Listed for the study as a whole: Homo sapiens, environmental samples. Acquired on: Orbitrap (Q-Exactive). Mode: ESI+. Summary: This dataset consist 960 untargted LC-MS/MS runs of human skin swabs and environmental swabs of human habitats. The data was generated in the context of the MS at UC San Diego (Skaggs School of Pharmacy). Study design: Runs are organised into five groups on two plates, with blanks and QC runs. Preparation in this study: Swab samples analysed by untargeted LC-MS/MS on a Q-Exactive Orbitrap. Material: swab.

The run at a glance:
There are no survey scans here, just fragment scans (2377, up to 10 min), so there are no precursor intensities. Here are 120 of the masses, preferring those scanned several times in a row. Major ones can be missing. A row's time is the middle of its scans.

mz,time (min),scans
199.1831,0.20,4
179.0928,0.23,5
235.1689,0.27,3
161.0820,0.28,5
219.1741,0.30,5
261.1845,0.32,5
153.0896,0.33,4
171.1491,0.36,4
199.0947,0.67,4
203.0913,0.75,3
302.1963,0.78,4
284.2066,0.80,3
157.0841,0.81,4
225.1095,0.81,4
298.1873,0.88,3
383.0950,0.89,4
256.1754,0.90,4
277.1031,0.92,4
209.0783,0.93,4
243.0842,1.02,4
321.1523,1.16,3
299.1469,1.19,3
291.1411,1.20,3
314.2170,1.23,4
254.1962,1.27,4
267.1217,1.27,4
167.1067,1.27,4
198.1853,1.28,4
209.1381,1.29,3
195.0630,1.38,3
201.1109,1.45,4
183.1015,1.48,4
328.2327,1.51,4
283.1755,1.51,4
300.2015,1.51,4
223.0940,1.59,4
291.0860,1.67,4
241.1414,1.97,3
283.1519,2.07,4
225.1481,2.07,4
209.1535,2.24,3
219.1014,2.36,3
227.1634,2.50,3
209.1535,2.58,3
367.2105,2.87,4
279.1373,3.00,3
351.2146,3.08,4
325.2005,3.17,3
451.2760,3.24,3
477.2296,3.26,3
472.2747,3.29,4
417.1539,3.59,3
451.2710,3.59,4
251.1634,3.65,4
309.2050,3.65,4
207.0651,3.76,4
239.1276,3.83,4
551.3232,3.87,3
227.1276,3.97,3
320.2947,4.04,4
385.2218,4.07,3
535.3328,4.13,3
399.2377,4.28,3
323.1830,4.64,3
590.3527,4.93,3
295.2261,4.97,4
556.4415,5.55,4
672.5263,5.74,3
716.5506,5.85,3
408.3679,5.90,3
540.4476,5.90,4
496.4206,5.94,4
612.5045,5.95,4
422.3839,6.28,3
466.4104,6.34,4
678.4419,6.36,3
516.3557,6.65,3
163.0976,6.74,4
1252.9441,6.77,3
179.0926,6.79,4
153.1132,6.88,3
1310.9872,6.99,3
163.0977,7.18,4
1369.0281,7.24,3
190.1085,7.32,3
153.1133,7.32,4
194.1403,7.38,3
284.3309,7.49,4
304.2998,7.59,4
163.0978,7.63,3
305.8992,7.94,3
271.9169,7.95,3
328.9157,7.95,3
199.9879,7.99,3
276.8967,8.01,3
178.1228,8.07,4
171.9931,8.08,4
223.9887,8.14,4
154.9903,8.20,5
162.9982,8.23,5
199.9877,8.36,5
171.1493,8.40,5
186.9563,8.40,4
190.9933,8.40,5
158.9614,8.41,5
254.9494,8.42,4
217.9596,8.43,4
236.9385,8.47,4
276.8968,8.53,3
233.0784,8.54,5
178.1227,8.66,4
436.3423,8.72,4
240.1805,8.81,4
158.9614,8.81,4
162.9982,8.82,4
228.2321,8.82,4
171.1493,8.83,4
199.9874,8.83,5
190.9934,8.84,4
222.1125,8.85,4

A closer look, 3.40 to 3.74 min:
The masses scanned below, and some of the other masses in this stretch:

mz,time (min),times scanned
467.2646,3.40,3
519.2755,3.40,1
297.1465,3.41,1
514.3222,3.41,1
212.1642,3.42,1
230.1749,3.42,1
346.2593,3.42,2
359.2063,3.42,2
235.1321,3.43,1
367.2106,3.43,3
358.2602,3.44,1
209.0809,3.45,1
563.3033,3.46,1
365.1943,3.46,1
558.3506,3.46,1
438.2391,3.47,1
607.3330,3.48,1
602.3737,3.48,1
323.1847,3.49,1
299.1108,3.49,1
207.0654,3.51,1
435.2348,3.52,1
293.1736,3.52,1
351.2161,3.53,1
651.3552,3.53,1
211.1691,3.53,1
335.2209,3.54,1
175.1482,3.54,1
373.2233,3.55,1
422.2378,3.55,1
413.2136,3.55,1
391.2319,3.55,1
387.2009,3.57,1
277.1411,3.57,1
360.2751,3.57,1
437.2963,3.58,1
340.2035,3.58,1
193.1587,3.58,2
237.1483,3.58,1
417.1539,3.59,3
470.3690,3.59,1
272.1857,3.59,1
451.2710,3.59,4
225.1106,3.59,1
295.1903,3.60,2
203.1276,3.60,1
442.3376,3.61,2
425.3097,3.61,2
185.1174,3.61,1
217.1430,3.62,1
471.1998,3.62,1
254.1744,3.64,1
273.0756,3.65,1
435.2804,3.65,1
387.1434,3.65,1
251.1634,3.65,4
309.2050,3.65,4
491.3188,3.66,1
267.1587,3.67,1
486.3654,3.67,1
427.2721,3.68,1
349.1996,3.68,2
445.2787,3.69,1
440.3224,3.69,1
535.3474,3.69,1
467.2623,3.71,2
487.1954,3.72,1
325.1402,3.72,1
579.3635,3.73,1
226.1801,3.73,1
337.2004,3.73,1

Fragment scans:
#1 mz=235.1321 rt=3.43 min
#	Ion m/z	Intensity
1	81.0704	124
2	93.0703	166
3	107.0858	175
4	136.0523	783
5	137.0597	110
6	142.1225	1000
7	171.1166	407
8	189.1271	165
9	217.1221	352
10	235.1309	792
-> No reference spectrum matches. Formula: undetermined. Precursor loses H2O to 217.1221, CH2O2 to 189.1271, CH2O2 + H2O to 171.1166. Fragments with one fitting formula: 171.1166 C13H15+, 107.0858 C8H11+, 93.0703 C7H9+, 81.0704 C6H9+.

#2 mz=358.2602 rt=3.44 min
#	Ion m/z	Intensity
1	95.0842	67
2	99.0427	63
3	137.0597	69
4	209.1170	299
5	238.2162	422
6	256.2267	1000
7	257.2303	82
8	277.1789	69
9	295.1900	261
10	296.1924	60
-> Tentative composition C19H36NO5+. This scan alone may not settle the call.
Annotated peaks: m/z 137.0597 C8H9O2+; m/z 238.2162 C15H28NO+; m/z 256.2267 C15H30NO2+; m/z 277.1789 C17H25O3+; m/z 295.1900 C17H27O4+

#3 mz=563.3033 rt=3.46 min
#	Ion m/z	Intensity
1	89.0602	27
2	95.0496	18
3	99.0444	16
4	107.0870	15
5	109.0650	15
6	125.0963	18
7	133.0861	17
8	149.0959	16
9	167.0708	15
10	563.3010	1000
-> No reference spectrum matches. Formula: undetermined. Fragments with one fitting formula: 167.0708 C9H11O3+, 133.0861 C6H13O3+, 125.0963 C8H13O+, 109.0650 C7H9O+, 99.0444 C5H7O2+, 95.0496 C6H7O+, 89.0602 C4H9O2+. Possible markers: 133.0861 (polyethylene glycol unit), 89.0602 (polyethylene glycol unit).

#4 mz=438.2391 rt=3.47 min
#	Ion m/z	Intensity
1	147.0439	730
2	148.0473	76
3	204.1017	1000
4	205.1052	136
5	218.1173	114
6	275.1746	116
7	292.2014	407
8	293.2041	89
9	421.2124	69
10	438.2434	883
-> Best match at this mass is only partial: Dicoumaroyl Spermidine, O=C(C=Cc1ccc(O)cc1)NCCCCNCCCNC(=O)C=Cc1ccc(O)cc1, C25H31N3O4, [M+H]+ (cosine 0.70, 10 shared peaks). Ranked ion formulas (unconfirmed): C25H32N3O4+ 0.84. The first would be C25H31N3O4 as [M+H]+. If C25H32N3O4+: fragments: 421.2124 C25H29N2O4+, 292.2014 C16H26N3O2+, 275.1746 C16H23N2O2+, 218.1173 C13H16NO2+, 204.1017 C12H14NO2+, 147.0439 C9H7O2+.

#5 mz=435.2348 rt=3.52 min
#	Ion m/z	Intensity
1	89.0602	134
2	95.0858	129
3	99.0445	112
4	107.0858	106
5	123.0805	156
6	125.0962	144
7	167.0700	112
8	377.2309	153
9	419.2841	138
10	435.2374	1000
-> Tentative composition C24H35O7+. This scan alone may not settle the call.
Annotated peaks: m/z 95.0858 C7H11+; m/z 99.0445 C5H7O2+; m/z 107.0858 C8H11+; m/z 123.0805 C8H11O+; m/z 125.0962 C8H13O+; m/z 167.0700 C9H11O3+; m/z 377.2309 C22H33O5+ loss of C2H2O2; m/z 435.2374 C24H35O7+ precursor

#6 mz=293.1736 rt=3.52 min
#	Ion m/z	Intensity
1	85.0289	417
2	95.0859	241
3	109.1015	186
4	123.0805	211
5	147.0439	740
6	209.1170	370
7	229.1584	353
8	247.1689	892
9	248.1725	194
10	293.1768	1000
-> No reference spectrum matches. Ranked ion formulas (unconfirmed): C17H25O4+ 0.81. The first would be C17H24O4 as [M+H]+. If C17H25O4+: peaks explained: 247.1689 C16H23O2+, 229.1584 C16H21O+, 209.1170 C12H17O3+, 147.0439 C9H7O2+, 123.0805 C8H11O+, 109.1015 C8H13+, 95.0859 C7H11+, 85.0289 C4H5O2+. Precursor loses CH2O2 to 247.1689, CH2O2 + H2O to 229.1584.

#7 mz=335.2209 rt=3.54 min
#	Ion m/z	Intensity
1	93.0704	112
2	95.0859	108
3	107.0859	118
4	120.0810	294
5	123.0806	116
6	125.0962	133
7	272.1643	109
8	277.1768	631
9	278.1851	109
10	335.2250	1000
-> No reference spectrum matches. Formula: undetermined. Fragments with one fitting formula: 125.0962 C8H13O+, 123.0806 C8H11O+, 120.0810 C8H10N+, 107.0859 C8H11+, 95.0859 C7H11+, 93.0704 C7H9+. Possible markers: 120.0810 (phenylalanine immonium).

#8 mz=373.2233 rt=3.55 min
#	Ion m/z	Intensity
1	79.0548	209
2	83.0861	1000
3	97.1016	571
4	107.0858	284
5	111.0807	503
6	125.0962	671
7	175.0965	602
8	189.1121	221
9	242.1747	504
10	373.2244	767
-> Tentative composition C19H33O7+. This scan alone may not settle the call.
Annotated peaks: m/z 79.0548 C6H7+; m/z 83.0861 C6H11+; m/z 97.1016 C7H13+; m/z 107.0858 C8H11+; m/z 111.0807 C7H11O+; m/z 125.0962 C8H13O+; m/z 175.0965 C8H15O4+; m/z 189.1121 C9H17O4+; m/z 373.2244 C19H33O7+ precursor

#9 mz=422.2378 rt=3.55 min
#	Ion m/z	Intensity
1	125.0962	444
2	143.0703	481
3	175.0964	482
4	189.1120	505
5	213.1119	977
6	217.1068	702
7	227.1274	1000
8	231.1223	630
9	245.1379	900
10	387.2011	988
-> Tentative composition C19H36NO9+.
Annotated peaks: m/z 125.0962 C8H13O+; m/z 143.0703 C7H11O3+; m/z 175.0964 C8H15O4+; m/z 189.1120 C9H17O4+; m/z 213.1119 C11H17O4+; m/z 217.1068 C10H17O5+; m/z 227.1274 C12H19O4+; m/z 231.1223 C11H19O5+; m/z 245.1379 C12H21O5+; m/z 387.2011 C19H31O8+ loss of H2O + NH3

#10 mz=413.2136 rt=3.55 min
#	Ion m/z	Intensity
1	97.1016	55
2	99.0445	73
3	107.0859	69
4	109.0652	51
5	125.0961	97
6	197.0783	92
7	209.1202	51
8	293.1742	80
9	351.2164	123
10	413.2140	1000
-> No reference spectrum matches. Formula: undetermined. Fragments with one fitting formula: 125.0961 C8H13O+, 109.0652 C7H9O+, 107.0859 C8H11+, 99.0445 C5H7O2+, 97.1016 C7H13+.

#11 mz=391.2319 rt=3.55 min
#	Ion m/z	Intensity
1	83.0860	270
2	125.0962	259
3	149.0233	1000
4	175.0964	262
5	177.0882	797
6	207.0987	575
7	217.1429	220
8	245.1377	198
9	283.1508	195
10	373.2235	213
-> [M+H]+ of C15H30N6O6, probably Hexa(methoxymethyl)melamine, COCN(COC)c1nc(N(COC)COC)nc(N(COC)COC)n1. Class: Organonitrogen compounds. This scan alone may not settle the call.
Candidates for C15H30N6O6 [M+H]+, with the chance of each: 0.83 Hexa(methoxymethyl)melamine, COCN(COC)c1nc(N(COC)COC)nc(N(COC)COC)n1; 0.17 something else
Annotated peaks: m/z 83.0860 C6H11+; m/z 125.0962 C8H13O+; m/z 149.0233 C8H5O3+; m/z 175.0964 C8H15O4+; m/z 177.0882 C7H9N6+; m/z 207.0987 C8H11N6O+; m/z 217.1429 C11H21O4+

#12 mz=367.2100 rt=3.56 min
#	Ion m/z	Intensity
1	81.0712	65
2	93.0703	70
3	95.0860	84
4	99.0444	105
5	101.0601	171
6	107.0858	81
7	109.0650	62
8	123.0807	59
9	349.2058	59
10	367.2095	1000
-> Tentative composition C20H31O6+.
Annotated peaks: m/z 93.0703 C7H9+; m/z 95.0860 C7H11+; m/z 99.0444 C5H7O2+; m/z 101.0601 C5H9O2+; m/z 107.0858 C8H11+; m/z 109.0650 C7H9O+; m/z 123.0807 C8H11O+; m/z 367.2095 C20H31O6+ precursor

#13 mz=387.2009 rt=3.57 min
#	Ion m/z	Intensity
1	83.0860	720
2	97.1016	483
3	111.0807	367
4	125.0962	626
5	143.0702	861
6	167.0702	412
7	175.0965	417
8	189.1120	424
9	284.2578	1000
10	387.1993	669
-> Tentative composition C19H31O8+. This scan alone may not settle the call.
Annotated peaks: m/z 83.0860 C6H11+; m/z 97.1016 C7H13+; m/z 111.0807 C7H11O+; m/z 125.0962 C8H13O+; m/z 143.0702 C7H11O3+; m/z 167.0702 C9H11O3+; m/z 175.0965 C8H15O4+; m/z 189.1120 C9H17O4+; m/z 387.1993 C19H31O8+ precursor

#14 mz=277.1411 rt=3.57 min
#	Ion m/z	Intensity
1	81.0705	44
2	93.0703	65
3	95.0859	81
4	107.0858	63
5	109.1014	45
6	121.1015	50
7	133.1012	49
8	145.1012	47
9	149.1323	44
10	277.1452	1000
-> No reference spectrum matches. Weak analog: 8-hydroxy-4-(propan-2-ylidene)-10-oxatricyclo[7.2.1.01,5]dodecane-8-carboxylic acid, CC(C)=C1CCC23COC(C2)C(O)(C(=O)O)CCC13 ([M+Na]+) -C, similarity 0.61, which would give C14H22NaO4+. Formula: undetermined. Fragments with one fitting formula: 149.1323 C11H17+, 133.1012 C10H13+, 121.1015 C9H13+, 109.1014 C8H13+, 107.0858 C8H11+, 95.0859 C7H11+, 93.0703 C7H9+, 81.0705 C6H9+.

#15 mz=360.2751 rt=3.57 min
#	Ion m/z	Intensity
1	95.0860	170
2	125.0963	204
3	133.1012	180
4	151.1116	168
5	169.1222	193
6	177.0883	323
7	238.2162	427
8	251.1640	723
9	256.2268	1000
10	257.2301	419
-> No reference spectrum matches. Ranked ion formulas (unconfirmed): C19H38NO5+ 0.25. Fragments with one fitting formula: 133.1012 C10H13+, 125.0963 C8H13O+, 95.0860 C7H11+.

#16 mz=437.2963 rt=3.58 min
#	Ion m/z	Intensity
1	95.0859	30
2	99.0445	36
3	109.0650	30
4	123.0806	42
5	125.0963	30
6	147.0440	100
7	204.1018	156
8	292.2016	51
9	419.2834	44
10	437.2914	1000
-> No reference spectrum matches. Formula: undetermined. Fragments with one fitting formula: 125.0963 C8H13O+, 123.0806 C8H11O+, 109.0650 C7H9O+, 99.0445 C5H7O2+, 95.0859 C7H11+.

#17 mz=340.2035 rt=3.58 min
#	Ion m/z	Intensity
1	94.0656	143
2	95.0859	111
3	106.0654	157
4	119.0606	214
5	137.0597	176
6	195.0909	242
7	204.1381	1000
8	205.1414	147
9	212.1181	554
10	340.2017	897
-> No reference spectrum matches. Formula: undetermined. Fragments with one fitting formula: 119.0606 C7H7N2+, 106.0654 C7H8N+, 95.0859 C7H11+, 94.0656 C6H8N+.

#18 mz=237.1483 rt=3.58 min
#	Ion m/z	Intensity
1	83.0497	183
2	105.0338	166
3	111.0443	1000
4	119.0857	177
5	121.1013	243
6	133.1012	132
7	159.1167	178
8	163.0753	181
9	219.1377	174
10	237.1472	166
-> Level 3: related to the [M+H]+ ion of 7-methylidene-10-oxo-4-propan-2-ylundec-5-enoic acid, C=C(C=CC(CCC(=O)O)C(C)C)CCC(C)=O, with -CH4 (-16.0313 Da). Formula C14H20O3, [M+H]+. The scaffold is a hypothesis.
Annotated peaks: m/z 105.0338 C7H5O+; m/z 111.0443 C6H7O2+; m/z 119.0857 C9H11+; m/z 121.1013 C9H13+; m/z 133.1012 C10H13+; m/z 159.1167 C12H15+ loss of C2H6O3; m/z 163.0753 C10H11O2+ loss of C4H10O; m/z 219.1377 C14H19O2+ loss of H2O; m/z 237.1472 C14H21O3+ precursor

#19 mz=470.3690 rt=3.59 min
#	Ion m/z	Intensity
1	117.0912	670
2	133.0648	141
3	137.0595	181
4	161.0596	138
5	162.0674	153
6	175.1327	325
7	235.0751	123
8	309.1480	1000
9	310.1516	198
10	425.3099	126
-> Likely formula C23H48O8 ([M+NH4]+, ion C23H52NO8+). This scan alone may not settle the call.
Candidates for C23H48O8 [M+NH4]+, with the chance of each: 0.27 CCOCC(C)OCC(C)OCC(C)OCC(C)OCC(C)OCC(C)OCC(C)O; 0.07 CCOC(C)COC(C)COC(C)COC(C)COC(C)COC(C)COC(C)CO; 0.66 something else
Annotated peaks: m/z 117.0912 C6H13O2+; m/z 133.0648 C9H9O+; m/z 137.0595 C8H9O2+; m/z 161.0596 C10H9O2+; m/z 162.0674 C10H10O2+•; m/z 175.1327 C9H19O3+; m/z 425.3099 C21H45O8+ loss of C2H7N

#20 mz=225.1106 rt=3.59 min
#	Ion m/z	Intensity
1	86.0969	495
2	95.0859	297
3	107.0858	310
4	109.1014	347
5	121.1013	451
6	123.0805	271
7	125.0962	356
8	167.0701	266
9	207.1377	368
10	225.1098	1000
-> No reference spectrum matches. Formula: undetermined. Fragments with one fitting formula: 125.0962 C8H13O+, 123.0805 C8H11O+, 121.1013 C9H13+, 109.1014 C8H13+, 107.0858 C8H11+, 95.0859 C7H11+, 86.0969 C5H12N+. Possible markers: 86.0969 (leucine or isoleucine immonium).

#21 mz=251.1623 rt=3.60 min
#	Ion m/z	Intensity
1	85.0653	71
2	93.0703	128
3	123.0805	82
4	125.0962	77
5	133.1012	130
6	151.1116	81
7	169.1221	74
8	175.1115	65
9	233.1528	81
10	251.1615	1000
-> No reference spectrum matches. Ranked ion formulas (unconfirmed): C13H24NaO3+ 0.10. Precursor loses H2O to 233.1528. Fragments with one fitting formula: 133.1012 C10H13+, 125.0962 C8H13O+, 123.0805 C8H11O+, 85.0653 C5H9O+.

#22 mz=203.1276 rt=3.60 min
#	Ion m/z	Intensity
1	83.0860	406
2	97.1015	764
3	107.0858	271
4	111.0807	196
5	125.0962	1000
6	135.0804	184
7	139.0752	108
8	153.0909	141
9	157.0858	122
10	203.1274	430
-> Tentatively COC(=O)CCCCCCCC(=O)O (C10H18O4, [M+H]+).
Candidates for C10H18O4 [M+H]+, with the chance of each: 0.64 COC(=O)CCCCCCCC(=O)O; 0.09 Sebacic acid, O=C(O)CCCCCCCCC(=O)O; 0.27 something else
Annotated peaks: m/z 83.0860 C6H11+; m/z 97.1015 C7H13+; m/z 107.0858 C8H11+; m/z 111.0807 C7H11O+ loss of C3H8O3; m/z 125.0962 C8H13O+ loss of C2H6O3; m/z 135.0804 C9H11O+; m/z 139.0752 C8H11O2+; m/z 153.0909 C9H13O2+; m/z 157.0858 C8H13O3+ loss of C2H6O; m/z 203.1274 C10H19O4+ precursor

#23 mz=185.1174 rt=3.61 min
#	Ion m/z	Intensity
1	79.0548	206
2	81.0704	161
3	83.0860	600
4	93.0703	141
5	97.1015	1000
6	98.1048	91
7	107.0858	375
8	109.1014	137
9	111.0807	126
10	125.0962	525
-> Appears at about the same time as scan 22, and together they fit one molecule, C10H18O4, as [M+H]+ there and [M+H-H2O]+ here. Tentatively COC(=O)CCCCCCCC(=O)O (C10H18O4, [M+H-H2O]+).
Candidates for C10H18O4 [M+H-H2O]+, with the chance of each: 0.59 COC(=O)CCCCCCCC(=O)O; 0.06 Sebacic acid, O=C(O)CCCCCCCCC(=O)O; 0.35 something else
Annotated peaks: m/z 79.0548 C6H7+; m/z 81.0704 C6H9+; m/z 83.0860 C6H11+; m/z 93.0703 C7H9+ loss of C3H8O3; m/z 97.1015 C7H13+ loss of C3H4O3; m/z 107.0858 C8H11+ loss of C2H6O3; m/z 109.1014 C8H13+ loss of C2H4O3; m/z 111.0807 C7H11O+ loss of C3H6O2; m/z 125.0962 C8H13O+ loss of C2H4O2

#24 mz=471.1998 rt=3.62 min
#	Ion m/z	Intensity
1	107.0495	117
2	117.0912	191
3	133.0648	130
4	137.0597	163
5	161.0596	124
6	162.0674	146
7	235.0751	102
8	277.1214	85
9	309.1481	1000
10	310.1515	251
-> Tentative composition C26H31O8+.
Annotated peaks: m/z 107.0495 C7H7O+; m/z 117.0912 C6H13O2+; m/z 133.0648 C9H9O+; m/z 137.0597 C8H9O2+; m/z 161.0596 C10H9O2+; m/z 162.0674 C10H10O2+•; m/z 235.0751 C16H11O2+; m/z 277.1214 C19H17O2+; m/z 309.1481 C20H21O3+

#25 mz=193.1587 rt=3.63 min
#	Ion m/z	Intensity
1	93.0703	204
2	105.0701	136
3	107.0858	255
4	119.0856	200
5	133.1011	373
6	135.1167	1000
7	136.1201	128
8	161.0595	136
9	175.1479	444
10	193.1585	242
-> Likely formula C13H20O ([M+H]+, ion C13H21O+).
Candidates for C13H20O [M+H]+, with the chance of each: 0.10 Ionone, CC(=O)C=CC1C(C)=CCCC1(C)C; 0.05 1-(3-methyl-6-prop-1-en-2-ylcyclohex-2-en-1-yl)propan-2-one, C=C(C)C1CCC(C)=CC1CC(C)=O; 0.04 pseudoionone, CC(=O)C=CC=C(C)CCC=C(C)C; 0.81 something else
Annotated peaks: m/z 93.0703 C7H9+; m/z 105.0701 C8H9+ loss of C5H12O; m/z 107.0858 C8H11+ loss of C5H10O; m/z 119.0856 C9H11+ loss of C4H10O; m/z 133.1011 C10H13+ loss of C3H8O; m/z 135.1167 C10H15+ loss of C3H6O; m/z 175.1479 C13H19+ loss of H2O; m/z 193.1585 C13H21O+ precursor

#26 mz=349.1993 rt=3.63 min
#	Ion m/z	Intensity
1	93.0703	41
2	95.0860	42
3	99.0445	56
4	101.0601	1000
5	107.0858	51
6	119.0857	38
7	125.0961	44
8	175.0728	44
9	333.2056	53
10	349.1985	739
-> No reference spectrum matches. Ranked ion formulas (unconfirmed): C20H29O5+ 0.72. If C20H29O5+: peaks explained: 125.0961 C8H13O+, 107.0858 C8H11+, 101.0601 C5H9O2+, 99.0445 C5H7O2+, 95.0860 C7H11+, 93.0703 C7H9+.

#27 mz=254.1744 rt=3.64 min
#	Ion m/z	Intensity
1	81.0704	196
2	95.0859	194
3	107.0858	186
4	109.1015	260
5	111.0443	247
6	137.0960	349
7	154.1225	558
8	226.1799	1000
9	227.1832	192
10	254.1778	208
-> Appears at about the same time as scan 18, and together they fit one molecule, C14H20O3, as [M+H]+ there and [M+NH4]+ here. So this ion is probably C14H24NO3+.
Annotated peaks: m/z 81.0704 C6H9+; m/z 95.0859 C7H11+; m/z 107.0858 C8H11+; m/z 109.1015 C8H13+; m/z 111.0443 C6H7O2+; m/z 137.0960 C9H13O+; m/z 154.1225 C9H16NO+; m/z 226.1799 C13H24NO2+ loss of CO; m/z 254.1778 C14H24NO3+ precursor

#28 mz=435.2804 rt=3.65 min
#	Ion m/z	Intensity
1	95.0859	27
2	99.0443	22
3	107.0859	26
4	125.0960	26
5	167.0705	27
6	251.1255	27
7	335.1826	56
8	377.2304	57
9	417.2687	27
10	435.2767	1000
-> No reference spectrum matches. Formula: undetermined. Fragments with one fitting formula: 107.0859 C8H11+, 99.0443 C5H7O2+, 95.0859 C7H11+.

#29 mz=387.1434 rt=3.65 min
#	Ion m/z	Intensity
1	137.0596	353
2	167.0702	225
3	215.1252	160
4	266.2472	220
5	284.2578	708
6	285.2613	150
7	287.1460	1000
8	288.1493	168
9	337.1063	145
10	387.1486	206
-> Composition C21H23O7+; not identified further. This scan alone may not settle the call. Much of the strong signal is not assigned to this ion.

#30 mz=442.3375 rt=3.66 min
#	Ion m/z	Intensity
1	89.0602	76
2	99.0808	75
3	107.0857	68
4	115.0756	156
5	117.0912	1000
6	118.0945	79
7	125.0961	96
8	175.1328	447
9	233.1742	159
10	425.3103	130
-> Likely PPG (7), CC(O)COC(C)COC(C)COC(C)COC(C)COC(C)COC(C)CO or a close isomer (C21H44O8, [M+NH4]+). Class: Organooxygen compounds.
Candidates for C21H44O8 [M+NH4]+, with the chance of each: 0.44 PPG (7), CC(O)COC(C)COC(C)COC(C)COC(C)COC(C)COC(C)CO; 0.10 OCCCOCCCOCCCOCCCOCCCOCCCOCCCO; 0.07 CC(O)COCC(C)OCC(C)OCC(C)OCC(C)OCC(C)OCC(C)O; 0.39 something else
Annotated peaks: m/z 89.0602 C4H9O2+; m/z 99.0808 C6H11O+; m/z 107.0857 C8H11+; m/z 115.0756 C6H11O2+; m/z 117.0912 C6H13O2+; m/z 125.0961 C8H13O+; m/z 175.1328 C9H19O3+; m/z 233.1742 C12H25O4+; m/z 425.3103 C21H45O8+ loss of NH3

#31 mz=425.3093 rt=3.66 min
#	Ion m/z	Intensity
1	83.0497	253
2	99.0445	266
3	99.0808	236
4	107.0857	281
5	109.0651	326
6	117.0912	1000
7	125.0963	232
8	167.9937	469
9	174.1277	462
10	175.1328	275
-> Comes out with scan 30, and together they fit one molecule, C21H44O8, as [M+NH4]+ there and [M+H]+ here. Likely PPG (7), CC(O)COC(C)COC(C)COC(C)COC(C)COC(C)COC(C)CO or a close isomer (C21H44O8, [M+H]+). Class: Organooxygen compounds.
Candidates for C21H44O8 [M+H]+, with the chance of each: 0.32 PPG (7), CC(O)COC(C)COC(C)COC(C)COC(C)COC(C)COC(C)CO; 0.05 OCCCOCCCOCCCOCCCOCCCOCCCOCCCO; 0.04 CC(O)COCC(C)OCC(C)OCC(C)OCC(C)OCC(C)OCC(C)O; 0.59 something else
Annotated peaks: m/z 83.0497 C5H7O+; m/z 99.0445 C5H7O2+; m/z 99.0808 C6H11O+; m/z 107.0857 C8H11+; m/z 109.0651 C7H9O+; m/z 117.0912 C6H13O2+; m/z 125.0963 C8H13O+; m/z 175.1328 C9H19O3+

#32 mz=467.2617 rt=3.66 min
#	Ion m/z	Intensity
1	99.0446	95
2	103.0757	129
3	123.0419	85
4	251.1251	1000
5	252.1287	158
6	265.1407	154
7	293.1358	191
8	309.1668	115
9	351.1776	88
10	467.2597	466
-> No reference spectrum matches. Ranked ion formulas (unconfirmed): C23H40NaO8+ 0.29. Fragments with one fitting formula: 103.0757 C5H11O2+, 99.0446 C5H7O2+.

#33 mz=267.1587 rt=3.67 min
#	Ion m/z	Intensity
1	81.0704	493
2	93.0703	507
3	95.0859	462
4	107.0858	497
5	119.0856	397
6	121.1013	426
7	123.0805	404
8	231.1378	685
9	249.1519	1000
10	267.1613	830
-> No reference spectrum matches. Formula: undetermined. Precursor loses 2 H2O to 231.1378, C6H10O4 to 121.1013. Fragments with one fitting formula: 123.0805 C8H11O+, 121.1013 C9H13+, 119.0856 C9H11+, 107.0858 C8H11+, 95.0859 C7H11+, 93.0703 C7H9+, 81.0704 C6H9+.

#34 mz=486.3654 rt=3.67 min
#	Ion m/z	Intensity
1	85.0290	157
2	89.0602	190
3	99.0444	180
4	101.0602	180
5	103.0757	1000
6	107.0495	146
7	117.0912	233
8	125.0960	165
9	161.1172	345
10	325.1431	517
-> Likely formula C23H48O9 ([M+NH4]+, ion C23H52NO9+). This scan alone may not settle the call.
Annotated peaks: m/z 85.0290 C4H5O2+; m/z 89.0602 C4H9O2+; m/z 99.0444 C5H7O2+; m/z 101.0602 C5H9O2+; m/z 103.0757 C5H11O2+; m/z 107.0495 C7H7O+; m/z 117.0912 C6H13O2+; m/z 125.0960 C8H13O+; m/z 161.1172 C8H17O3+

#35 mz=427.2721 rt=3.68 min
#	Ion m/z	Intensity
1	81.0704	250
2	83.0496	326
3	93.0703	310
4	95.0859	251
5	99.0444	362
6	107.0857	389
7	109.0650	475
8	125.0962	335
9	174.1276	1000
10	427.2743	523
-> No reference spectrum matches. Formula: undetermined. Fragments with one fitting formula: 174.1276 C12H16N+, 125.0962 C8H13O+, 109.0650 C7H9O+, 107.0857 C8H11+, 99.0444 C5H7O2+, 95.0859 C7H11+, 93.0703 C7H9+, 83.0496 C5H7O+, 81.0704 C6H9+.

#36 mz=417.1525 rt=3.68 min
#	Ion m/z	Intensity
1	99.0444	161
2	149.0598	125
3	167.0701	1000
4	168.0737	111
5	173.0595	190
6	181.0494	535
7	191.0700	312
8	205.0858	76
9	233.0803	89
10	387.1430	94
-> Tentative composition C22H25O8+. This scan alone may not settle the call.
Annotated peaks: m/z 99.0444 C5H7O2+; m/z 149.0598 C9H9O2+; m/z 167.0701 C9H11O3+; m/z 173.0595 C11H9O2+; m/z 181.0494 C9H9O4+; m/z 191.0700 C11H11O3+; m/z 205.0858 C12H13O3+; m/z 233.0803 C13H13O4+; m/z 387.1430 C21H23O7+ loss of CH2O

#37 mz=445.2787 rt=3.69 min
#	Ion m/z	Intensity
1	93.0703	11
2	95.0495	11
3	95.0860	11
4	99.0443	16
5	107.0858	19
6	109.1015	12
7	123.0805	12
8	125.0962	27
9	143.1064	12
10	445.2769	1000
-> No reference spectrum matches. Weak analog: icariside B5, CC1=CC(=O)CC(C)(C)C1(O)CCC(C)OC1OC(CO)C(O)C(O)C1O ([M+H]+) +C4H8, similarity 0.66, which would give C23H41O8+. Ranked ion formulas (unconfirmed): C23H41O8+ 0.81. The first would be C23H40O8 as [M+H]+. If C23H41O8+: assigned product ions: 143.1064 C8H15O2+, 125.0962 C8H13O+, 123.0805 C8H11O+, 109.1015 C8H13+, 107.0858 C8H11+, 99.0443 C5H7O2+, 95.0860 C7H11+, 95.0495 C6H7O+, 93.0703 C7H9+.

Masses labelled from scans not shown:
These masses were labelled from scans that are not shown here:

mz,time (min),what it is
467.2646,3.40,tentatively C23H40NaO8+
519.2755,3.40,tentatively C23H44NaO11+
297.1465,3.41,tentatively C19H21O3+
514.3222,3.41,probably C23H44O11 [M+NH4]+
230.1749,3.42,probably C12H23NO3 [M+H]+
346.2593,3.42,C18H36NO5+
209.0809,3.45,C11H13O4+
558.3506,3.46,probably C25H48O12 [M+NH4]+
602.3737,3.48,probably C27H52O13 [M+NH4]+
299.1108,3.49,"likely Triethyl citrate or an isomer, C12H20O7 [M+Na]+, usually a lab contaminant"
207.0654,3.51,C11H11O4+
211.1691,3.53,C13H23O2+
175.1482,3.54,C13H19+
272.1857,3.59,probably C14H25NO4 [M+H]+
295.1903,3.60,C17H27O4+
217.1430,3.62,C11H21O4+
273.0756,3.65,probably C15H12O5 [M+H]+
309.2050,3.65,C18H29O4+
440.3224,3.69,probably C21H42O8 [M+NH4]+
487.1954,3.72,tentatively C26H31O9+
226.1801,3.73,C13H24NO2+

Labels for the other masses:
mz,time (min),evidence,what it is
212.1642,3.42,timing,probably [M+H-H2O]+ of the molecule that gives 230.1749 (C12H23NO3)
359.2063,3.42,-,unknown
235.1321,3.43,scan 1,unknown
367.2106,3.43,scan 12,tentatively C20H31O6+
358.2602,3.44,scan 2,tentatively C19H36NO5+
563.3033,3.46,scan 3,unknown
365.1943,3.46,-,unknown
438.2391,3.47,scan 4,unknown
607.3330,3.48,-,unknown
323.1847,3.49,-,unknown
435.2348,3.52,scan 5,tentatively C24H35O7+
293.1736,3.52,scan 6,unknown
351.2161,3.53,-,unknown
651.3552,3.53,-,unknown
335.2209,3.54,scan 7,unknown
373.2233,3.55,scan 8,tentatively C19H33O7+
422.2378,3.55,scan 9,tentatively C19H36NO9+
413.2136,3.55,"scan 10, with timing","probably [M+Na]+ of the molecule that gives 391.2319 (likely Hexa(methoxymethyl)melamine), usually a lab contaminant"
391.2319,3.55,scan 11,"likely Hexa(methoxymethyl)melamine, C15H30N6O6 [M+H]+, usually a lab contaminant"
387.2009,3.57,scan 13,tentatively C19H31O8+
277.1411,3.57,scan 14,unknown
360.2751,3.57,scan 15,unknown
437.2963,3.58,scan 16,unknown
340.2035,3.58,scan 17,unknown
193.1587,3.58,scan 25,probably C13H20O [M+H]+
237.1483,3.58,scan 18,probably C14H20O3 [M+H]+
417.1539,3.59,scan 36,tentatively C22H25O8+
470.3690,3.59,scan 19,probably C23H48O8 [M+NH4]+
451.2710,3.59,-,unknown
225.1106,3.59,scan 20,unknown
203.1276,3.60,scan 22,"tentatively COC(=O)CCCCCCCC(=O)O, C10H18O4 [M+H]+"
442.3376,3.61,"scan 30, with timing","probably [M+NH4]+ of the molecule that gives 425.3097 (likely PPG (7) or an isomer), usually a lab contaminant"
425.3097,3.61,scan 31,"likely PPG (7) or an isomer, C21H44O8 [M+H]+, usually a lab contaminant"
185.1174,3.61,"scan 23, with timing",probably [M+H-H2O]+ of the molecule that gives 203.1276 (tentatively COC(=O)CCCCCCCC(=O)O)
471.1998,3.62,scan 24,tentatively C26H31O8+
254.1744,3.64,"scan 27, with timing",probably [M+NH4]+ of the molecule that gives 237.1483 (C14H20O3)
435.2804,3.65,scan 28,unknown
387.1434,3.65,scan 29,probably C21H23O7+ (the spectrum may be mixed)
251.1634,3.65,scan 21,unknown
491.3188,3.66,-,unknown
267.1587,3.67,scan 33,unknown
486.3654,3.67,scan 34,probably C23H48O9 [M+NH4]+
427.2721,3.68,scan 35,unknown
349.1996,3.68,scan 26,unknown
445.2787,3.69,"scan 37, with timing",probably [M+Na]+ of the molecule that gives 440.3224 (C21H42O8)
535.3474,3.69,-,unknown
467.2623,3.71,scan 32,unknown
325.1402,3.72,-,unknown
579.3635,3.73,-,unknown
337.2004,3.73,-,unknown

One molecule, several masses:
- At 3.42 min, 2 masses probably come from one molecule, C12H23NO3: 230.1749 [M+H]+ and 212.1642 [M+H-H2O]+.
- At 3.55 min, 2 masses probably come from one molecule, likely Hexa(methoxymethyl)melamine (C15H30N6O6), usually a lab contaminant: 391.2319 [M+H]+ and 413.2136 [M+Na]+.
- At 3.58 min, 2 masses probably come from one molecule, C14H20O3: 237.1483 [M+H]+ and 254.1744 [M+NH4]+.
- At 3.60 min, 2 masses probably come from one molecule, tentatively COC(=O)CCCCCCCC(=O)O (C10H18O4): 203.1276 [M+H]+ and 185.1174 [M+H-H2O]+.
- At 3.61 min, 2 masses probably come from one molecule, likely PPG (7) or an isomer (C21H44O8), usually a lab contaminant: 425.3097 [M+H]+ and 442.3376 [M+NH4]+.
- At 3.69 min, 2 masses probably come from one molecule, C21H42O8: 440.3224 [M+NH4]+ and 445.2787 [M+Na]+.